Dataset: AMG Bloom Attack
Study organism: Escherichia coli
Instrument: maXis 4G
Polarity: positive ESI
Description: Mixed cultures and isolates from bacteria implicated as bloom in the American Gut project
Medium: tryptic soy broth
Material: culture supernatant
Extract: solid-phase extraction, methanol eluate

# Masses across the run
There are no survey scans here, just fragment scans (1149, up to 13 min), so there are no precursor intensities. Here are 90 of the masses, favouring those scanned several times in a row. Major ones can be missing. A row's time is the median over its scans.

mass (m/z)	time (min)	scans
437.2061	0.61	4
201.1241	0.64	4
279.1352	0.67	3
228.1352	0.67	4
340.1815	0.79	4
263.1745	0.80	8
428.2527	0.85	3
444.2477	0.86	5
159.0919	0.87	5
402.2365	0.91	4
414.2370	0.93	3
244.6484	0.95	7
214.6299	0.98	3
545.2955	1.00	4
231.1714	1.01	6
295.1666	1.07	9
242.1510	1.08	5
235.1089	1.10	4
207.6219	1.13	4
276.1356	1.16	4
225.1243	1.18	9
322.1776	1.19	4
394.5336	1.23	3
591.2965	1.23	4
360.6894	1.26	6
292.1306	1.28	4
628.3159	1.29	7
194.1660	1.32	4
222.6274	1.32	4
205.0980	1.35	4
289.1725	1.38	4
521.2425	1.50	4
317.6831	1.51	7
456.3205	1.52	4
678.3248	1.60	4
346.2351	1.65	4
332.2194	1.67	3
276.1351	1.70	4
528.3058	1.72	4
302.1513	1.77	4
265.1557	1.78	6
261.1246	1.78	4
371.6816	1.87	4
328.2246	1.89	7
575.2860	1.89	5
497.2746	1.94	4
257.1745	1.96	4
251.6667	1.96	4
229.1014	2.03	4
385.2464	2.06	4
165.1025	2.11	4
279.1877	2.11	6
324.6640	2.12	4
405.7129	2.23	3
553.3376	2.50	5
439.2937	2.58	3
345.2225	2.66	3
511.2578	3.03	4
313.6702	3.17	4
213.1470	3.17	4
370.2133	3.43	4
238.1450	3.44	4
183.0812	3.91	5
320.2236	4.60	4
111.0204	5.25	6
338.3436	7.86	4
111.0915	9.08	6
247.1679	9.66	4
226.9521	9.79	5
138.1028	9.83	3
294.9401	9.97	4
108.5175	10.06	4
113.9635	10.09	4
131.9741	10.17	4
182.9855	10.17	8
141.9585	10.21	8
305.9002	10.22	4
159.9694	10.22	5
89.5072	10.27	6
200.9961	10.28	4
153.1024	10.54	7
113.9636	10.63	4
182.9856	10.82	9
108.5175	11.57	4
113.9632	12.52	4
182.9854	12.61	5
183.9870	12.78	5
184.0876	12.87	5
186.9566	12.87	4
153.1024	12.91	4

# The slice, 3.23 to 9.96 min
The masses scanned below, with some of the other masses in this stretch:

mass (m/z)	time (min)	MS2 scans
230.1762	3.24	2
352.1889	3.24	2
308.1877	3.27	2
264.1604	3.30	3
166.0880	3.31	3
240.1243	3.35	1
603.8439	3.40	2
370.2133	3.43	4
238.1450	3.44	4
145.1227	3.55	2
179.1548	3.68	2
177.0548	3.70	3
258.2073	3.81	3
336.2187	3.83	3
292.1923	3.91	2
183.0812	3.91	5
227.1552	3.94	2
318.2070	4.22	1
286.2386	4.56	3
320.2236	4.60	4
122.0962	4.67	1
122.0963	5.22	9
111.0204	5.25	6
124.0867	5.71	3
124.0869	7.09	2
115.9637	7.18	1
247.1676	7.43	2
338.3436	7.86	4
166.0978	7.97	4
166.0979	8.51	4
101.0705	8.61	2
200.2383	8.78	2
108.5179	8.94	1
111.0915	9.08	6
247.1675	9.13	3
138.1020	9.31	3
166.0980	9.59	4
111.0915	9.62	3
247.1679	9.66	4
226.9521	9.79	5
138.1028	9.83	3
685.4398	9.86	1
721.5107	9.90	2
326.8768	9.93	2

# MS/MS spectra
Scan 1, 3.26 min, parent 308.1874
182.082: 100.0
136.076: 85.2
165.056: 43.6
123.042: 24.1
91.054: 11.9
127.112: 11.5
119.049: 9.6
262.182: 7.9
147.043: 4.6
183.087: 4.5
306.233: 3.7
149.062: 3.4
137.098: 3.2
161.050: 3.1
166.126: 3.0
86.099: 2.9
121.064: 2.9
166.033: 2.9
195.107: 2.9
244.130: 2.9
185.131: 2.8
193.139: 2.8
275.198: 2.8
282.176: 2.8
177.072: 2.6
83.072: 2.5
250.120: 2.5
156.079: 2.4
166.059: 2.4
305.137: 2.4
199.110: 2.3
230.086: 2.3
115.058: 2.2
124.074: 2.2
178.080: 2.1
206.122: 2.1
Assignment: Tentative: Tyr-C8:0 (C17H25NO4, [M+H]+), CCCCCCCC(=O)NC(Cc1ccc(O)cc1)C(=O)O, or a close isomer. (Organic acids and derivatives / Carboxylic acids and derivatives).
Annotated peaks: 91.054 C7H7+; 119.049 C8H7O+; 123.042 C7H7O2+; 127.112 C8H15O+; 136.076 C8H10NO+; 147.043 C9H7O2+; 165.056 C9H9O3+; 182.082 C9H12NO3+; 262.182 C16H24NO2+ (loss of CH2O2)

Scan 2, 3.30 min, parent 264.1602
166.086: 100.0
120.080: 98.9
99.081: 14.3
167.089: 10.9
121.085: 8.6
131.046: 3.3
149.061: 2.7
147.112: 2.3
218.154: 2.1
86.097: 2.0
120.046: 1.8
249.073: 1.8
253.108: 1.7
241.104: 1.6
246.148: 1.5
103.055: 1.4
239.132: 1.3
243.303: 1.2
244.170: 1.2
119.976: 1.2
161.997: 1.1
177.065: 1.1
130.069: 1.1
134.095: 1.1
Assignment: Phe-C6:0, C15H21NO3, [M+H]+, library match (level 2). SMILES CCCCCC(=O)NC(Cc1ccccc1)C(=O)O.
Annotated peaks: 99.081 C6H11O+ (*C(=O)CCCCC); 103.055 C8H7+; 120.080 C8H10N+ phenylalanine immonium; 149.061 C9H9O2+ (*C(Cc1ccccc1)C(=O)O); 166.086 C9H12NO2+ (*NC(Cc1ccccc1)C(=O)O); 218.154 C14H20NO+ (loss of CH2O2)

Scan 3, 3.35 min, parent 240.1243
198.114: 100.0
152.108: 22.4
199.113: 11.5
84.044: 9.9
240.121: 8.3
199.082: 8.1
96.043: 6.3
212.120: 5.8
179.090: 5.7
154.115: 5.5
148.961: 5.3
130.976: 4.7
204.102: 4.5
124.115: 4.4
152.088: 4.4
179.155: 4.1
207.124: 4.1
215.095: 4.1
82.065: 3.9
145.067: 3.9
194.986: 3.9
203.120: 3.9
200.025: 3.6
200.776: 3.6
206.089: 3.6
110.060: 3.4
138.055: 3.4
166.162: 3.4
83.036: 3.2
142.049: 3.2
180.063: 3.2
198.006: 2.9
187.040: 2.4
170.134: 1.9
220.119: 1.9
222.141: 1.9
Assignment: Likely formula C12H17NO4 ([M+H]+, ion C12H18NO4+). Likely class: Carboxylic acids and derivatives.
Annotated peaks: 84.044 C4H6NO+; 96.043 C5H6NO+; 152.108 C9H14NO+ (loss of C3H4O3); 198.114 C10H16NO3+ (loss of C2H2O); 204.102 C12H14NO2+ (loss of 2 H2O); 240.121 C12H18NO4+ precursor

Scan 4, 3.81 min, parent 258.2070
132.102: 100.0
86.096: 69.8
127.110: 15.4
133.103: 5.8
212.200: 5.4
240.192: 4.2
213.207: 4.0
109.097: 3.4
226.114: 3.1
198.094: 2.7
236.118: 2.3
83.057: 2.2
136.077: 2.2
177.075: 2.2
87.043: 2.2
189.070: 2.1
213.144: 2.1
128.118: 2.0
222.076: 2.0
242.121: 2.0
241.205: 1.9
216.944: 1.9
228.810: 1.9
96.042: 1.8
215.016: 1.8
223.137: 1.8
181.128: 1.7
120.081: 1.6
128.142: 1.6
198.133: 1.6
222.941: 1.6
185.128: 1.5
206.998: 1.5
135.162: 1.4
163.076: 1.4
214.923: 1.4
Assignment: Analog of C4:0 N-Acyl Leucine (CCCC(=O)NC(CC(C)C)C(=O)O); mass difference +56.0626, +C4H8. 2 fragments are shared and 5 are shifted. So [M+H]+ of C14H27NO3. Treat the relationship as a lead only.
Annotated peaks: 86.096 C5H12N+; 127.110 C8H15O+; 128.142 C8H18N+; 132.102 C6H14NO2+; 212.200 C13H26NO+ (loss of CH2O2)

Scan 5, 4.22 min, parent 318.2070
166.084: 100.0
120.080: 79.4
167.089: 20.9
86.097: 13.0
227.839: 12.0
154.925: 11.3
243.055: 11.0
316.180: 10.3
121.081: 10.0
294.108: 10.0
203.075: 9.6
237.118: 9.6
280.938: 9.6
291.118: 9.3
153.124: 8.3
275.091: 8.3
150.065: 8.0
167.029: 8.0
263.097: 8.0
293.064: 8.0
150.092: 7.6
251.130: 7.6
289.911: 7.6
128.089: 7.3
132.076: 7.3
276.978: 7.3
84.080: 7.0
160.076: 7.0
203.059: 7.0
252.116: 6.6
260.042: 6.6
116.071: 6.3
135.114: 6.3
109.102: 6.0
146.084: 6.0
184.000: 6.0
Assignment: Ion formula C19H28NO3+; adduct and structure open. Likely class: Carboxylic acids and derivatives.
Annotated peaks: 84.080 C5H10N+; 86.097 C5H12N+; 109.102 C8H13+; 116.071 C5H10NO2+; 120.080 C8H10N+; 150.092 C9H12NO+; 160.076 C10H10NO+; 166.084 C9H12NO2+

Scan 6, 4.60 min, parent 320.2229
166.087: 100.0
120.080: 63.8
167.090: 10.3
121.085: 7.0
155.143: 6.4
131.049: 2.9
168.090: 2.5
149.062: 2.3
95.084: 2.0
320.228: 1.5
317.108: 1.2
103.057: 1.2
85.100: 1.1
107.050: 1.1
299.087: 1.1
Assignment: Phe-C10:0, C19H29NO3, [M+H]+, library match (level 2). SMILES CCCCCCCCCC(=O)NC(Cc1ccccc1)C(=O)O.
Annotated peaks: 85.100 C6H13+; 120.080 C8H10N+ phenylalanine immonium; 131.049 C9H7O+; 155.143 C10H19O+ (*C(=O)CCCCCCCCC); 166.087 C9H12NO2+ (*NC(Cc1ccccc1)C(=O)O)

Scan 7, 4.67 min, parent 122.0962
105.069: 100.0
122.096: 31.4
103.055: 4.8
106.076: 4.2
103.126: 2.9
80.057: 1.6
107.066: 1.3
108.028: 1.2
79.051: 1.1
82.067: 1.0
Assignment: Ion formula C8H12N+; adduct and structure open. Likely class: Benzene and substituted derivatives.
Annotated peaks: 105.069 C8H9+ (loss of NH3); 122.096 C8H12N+ precursor

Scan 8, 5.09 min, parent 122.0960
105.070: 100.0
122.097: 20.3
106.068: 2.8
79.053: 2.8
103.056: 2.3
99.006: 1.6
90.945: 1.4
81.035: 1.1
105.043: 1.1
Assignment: Ion formula C8H12N+; adduct and structure open. Likely class: Benzene and substituted derivatives.
Annotated peaks: 105.070 C8H9+ (loss of NH3); 122.097 C8H12N+ precursor

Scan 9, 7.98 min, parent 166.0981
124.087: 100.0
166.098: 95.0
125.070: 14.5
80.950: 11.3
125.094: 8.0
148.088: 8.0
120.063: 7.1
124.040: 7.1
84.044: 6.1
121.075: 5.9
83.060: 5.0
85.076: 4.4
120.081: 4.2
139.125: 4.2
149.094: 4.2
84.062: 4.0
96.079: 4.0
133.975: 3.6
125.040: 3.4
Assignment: Likely formula C8H11N3O ([M+H]+, ion C8H12N3O+). Likely class: Organonitrogen compounds.
Annotated peaks: 83.060 C4H7N2+ (loss of C4H5NO); 84.044 C4H6NO+ (loss of C4H6N2); 85.076 C4H9N2+ (loss of C4H3NO); 121.075 C7H9N2+ (loss of CH3NO); 124.087 C6H10N3+ (loss of C2H2O); 125.070 C6H9N2O+ (loss of C2H3N); 148.088 C8H10N3+ (loss of H2O); 166.098 C8H12N3O+ precursor

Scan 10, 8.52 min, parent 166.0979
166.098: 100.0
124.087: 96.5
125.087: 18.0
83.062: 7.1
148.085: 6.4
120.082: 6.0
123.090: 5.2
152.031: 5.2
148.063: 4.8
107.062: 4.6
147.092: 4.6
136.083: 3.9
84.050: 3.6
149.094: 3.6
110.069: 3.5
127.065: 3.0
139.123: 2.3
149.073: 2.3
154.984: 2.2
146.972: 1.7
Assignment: Likely formula C8H11N3O ([M+H]+, ion C8H12N3O+). Likely class: Organonitrogen compounds.
Candidates for C8H11N3O [M+H]+, with the chance of each: N-(4,6-dimethylpyrimidin-2-yl)acetamide, CC(=O)Nc1nc(C)cc(C)n1: 0.05; N-(2,5-dimethylpyrimidin-4-yl)acetamide, CC(=O)Nc1nc(C)ncc1C (in silico): 0.05; other: 0.90
Annotated peaks: 83.062 C4H7N2+ (loss of C4H5NO); 107.062 C6H7N2+ (loss of C2H5NO); 123.090 C7H11N2+ (loss of HNCO); 124.087 C6H10N3+ (loss of C2H2O); 148.085 C8H10N3+ (loss of H2O); 166.098 C8H12N3O+ precursor

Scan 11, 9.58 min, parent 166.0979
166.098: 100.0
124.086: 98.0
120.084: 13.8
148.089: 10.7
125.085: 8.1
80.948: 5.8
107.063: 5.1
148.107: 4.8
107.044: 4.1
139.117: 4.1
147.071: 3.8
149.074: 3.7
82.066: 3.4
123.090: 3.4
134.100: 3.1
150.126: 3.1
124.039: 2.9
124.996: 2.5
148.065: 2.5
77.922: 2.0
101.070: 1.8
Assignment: Likely formula C8H11N3O ([M+H]+, ion C8H12N3O+). This scan alone may not settle the call.
Candidates for C8H11N3O [M+H]+, with the chance of each: N-(2,4-diaminophenyl)acetamide, CC(=O)Nc1ccc(N)cc1N: 0.10; other: 0.90
Annotated peaks: 124.086 C6H10N3+ (loss of C2H2O); 166.098 C8H12N3O+ precursor

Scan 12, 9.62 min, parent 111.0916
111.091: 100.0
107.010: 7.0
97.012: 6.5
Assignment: Best ion formula, uncertain: C6H11N2+.

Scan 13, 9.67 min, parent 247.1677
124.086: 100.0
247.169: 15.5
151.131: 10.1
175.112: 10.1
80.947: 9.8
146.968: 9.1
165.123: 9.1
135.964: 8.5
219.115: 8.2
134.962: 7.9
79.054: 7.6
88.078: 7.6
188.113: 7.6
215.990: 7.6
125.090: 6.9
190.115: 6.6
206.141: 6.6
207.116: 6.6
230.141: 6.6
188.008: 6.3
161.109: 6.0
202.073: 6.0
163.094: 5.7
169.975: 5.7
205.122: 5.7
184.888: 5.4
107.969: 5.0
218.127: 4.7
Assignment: Ion formula C12H19N6+; adduct and structure open. This scan alone may not settle the call.
Annotated peaks: 79.054 C6H7+; 124.086 C6H10N3+; 206.141 C10H16N5+ (loss of C2H3N); 230.141 C12H16N5+ (loss of NH3)

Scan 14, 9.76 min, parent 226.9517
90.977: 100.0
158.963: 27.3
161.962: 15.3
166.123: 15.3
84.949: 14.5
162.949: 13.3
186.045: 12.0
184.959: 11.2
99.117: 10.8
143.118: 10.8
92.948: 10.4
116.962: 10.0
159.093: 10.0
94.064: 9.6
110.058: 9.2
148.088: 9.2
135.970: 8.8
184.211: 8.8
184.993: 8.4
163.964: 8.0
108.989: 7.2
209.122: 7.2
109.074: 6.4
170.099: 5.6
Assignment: Likely salt cluster ion. This scan alone may not settle the call.

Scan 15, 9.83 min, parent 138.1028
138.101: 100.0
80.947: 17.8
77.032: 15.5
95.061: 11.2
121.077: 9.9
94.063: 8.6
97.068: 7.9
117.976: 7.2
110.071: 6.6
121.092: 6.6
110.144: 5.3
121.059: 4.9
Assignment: Likely formula C7H11N3 ([M+H]+, ion C7H12N3+).

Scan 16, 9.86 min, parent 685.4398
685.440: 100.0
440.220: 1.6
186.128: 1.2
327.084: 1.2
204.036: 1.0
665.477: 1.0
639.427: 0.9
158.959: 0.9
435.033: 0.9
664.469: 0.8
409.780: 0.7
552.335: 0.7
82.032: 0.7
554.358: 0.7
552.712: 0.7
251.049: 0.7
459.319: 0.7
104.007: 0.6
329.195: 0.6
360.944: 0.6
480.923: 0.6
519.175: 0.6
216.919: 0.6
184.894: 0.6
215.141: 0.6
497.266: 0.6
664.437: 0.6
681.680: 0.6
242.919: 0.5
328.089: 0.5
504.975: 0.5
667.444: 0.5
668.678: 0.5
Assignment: Best ion formula, uncertain: C42H63NaO4P+. This ion alone may not settle the call.

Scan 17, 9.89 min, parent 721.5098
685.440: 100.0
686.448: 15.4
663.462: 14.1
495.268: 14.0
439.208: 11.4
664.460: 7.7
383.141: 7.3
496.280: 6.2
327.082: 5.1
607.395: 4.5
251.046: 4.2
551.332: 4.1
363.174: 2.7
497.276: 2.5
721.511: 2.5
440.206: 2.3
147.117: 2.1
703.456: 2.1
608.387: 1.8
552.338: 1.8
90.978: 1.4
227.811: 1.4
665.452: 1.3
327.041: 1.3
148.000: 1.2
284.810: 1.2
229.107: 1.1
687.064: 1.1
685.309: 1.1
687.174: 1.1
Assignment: Best ion formula, uncertain: C44H70N2O4P+. This ion alone may not settle the call. Much of the strong signal is not assigned to this ion.

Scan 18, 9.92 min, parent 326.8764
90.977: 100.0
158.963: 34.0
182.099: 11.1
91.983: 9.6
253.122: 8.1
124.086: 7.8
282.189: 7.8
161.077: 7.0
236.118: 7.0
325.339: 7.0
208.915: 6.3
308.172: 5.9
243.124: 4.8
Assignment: Reads as salt cluster ion (C2H6O6Cl2Na4K+). This scan alone may not settle the call.

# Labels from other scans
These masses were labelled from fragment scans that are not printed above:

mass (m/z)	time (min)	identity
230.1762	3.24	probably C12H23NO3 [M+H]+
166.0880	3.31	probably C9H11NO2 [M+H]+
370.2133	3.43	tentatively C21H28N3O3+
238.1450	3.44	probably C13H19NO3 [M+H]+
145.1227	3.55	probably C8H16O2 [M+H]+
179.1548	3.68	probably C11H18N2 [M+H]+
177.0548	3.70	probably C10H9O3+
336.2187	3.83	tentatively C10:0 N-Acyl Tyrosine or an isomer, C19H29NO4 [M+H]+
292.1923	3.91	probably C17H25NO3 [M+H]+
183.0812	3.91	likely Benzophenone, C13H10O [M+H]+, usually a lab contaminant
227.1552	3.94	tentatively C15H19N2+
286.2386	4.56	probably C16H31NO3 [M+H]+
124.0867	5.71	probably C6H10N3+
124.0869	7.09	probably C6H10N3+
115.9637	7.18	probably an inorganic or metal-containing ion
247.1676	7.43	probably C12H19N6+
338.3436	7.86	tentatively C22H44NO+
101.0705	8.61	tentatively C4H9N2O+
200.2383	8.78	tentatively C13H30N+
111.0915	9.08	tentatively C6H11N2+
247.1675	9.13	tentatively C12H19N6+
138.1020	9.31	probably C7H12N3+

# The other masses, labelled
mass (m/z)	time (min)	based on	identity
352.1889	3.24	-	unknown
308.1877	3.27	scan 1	tentatively Tyr-C8:0 or an isomer, C17H25NO4 [M+H]+
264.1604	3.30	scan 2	putatively Phe-C6:0, C15H21NO3 [M+H]+
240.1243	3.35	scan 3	probably C12H17NO4 [M+H]+
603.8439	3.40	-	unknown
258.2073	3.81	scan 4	probably C14H27NO3 [M+H]+
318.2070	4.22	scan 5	C19H28NO3+
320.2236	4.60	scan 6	putatively Phe-C10:0, C19H29NO3 [M+H]+
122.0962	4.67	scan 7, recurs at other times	C8H12N+ (perhaps background, or a peak's tail)
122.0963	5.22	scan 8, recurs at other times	C8H12N+ (perhaps background, or a peak's tail)
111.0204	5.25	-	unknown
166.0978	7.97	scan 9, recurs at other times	probably C8H11N3O [M+H]+ (perhaps background, or a peak's tail)
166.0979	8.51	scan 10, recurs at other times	probably C8H11N3O [M+H]+ (perhaps background, or a peak's tail)
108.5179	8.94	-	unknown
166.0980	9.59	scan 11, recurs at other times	probably C8H11N3O [M+H]+ (perhaps background, or a peak's tail)
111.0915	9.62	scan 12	tentatively C6H11N2+
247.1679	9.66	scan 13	probably C12H19N6+
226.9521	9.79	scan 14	probably a salt cluster ion
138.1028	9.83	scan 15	probably C7H11N3 [M+H]+
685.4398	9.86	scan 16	tentatively C42H63NaO4P+
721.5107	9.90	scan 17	tentatively C44H70N2O4P+ (the spectrum may be mixed)
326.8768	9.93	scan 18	probably a salt cluster ion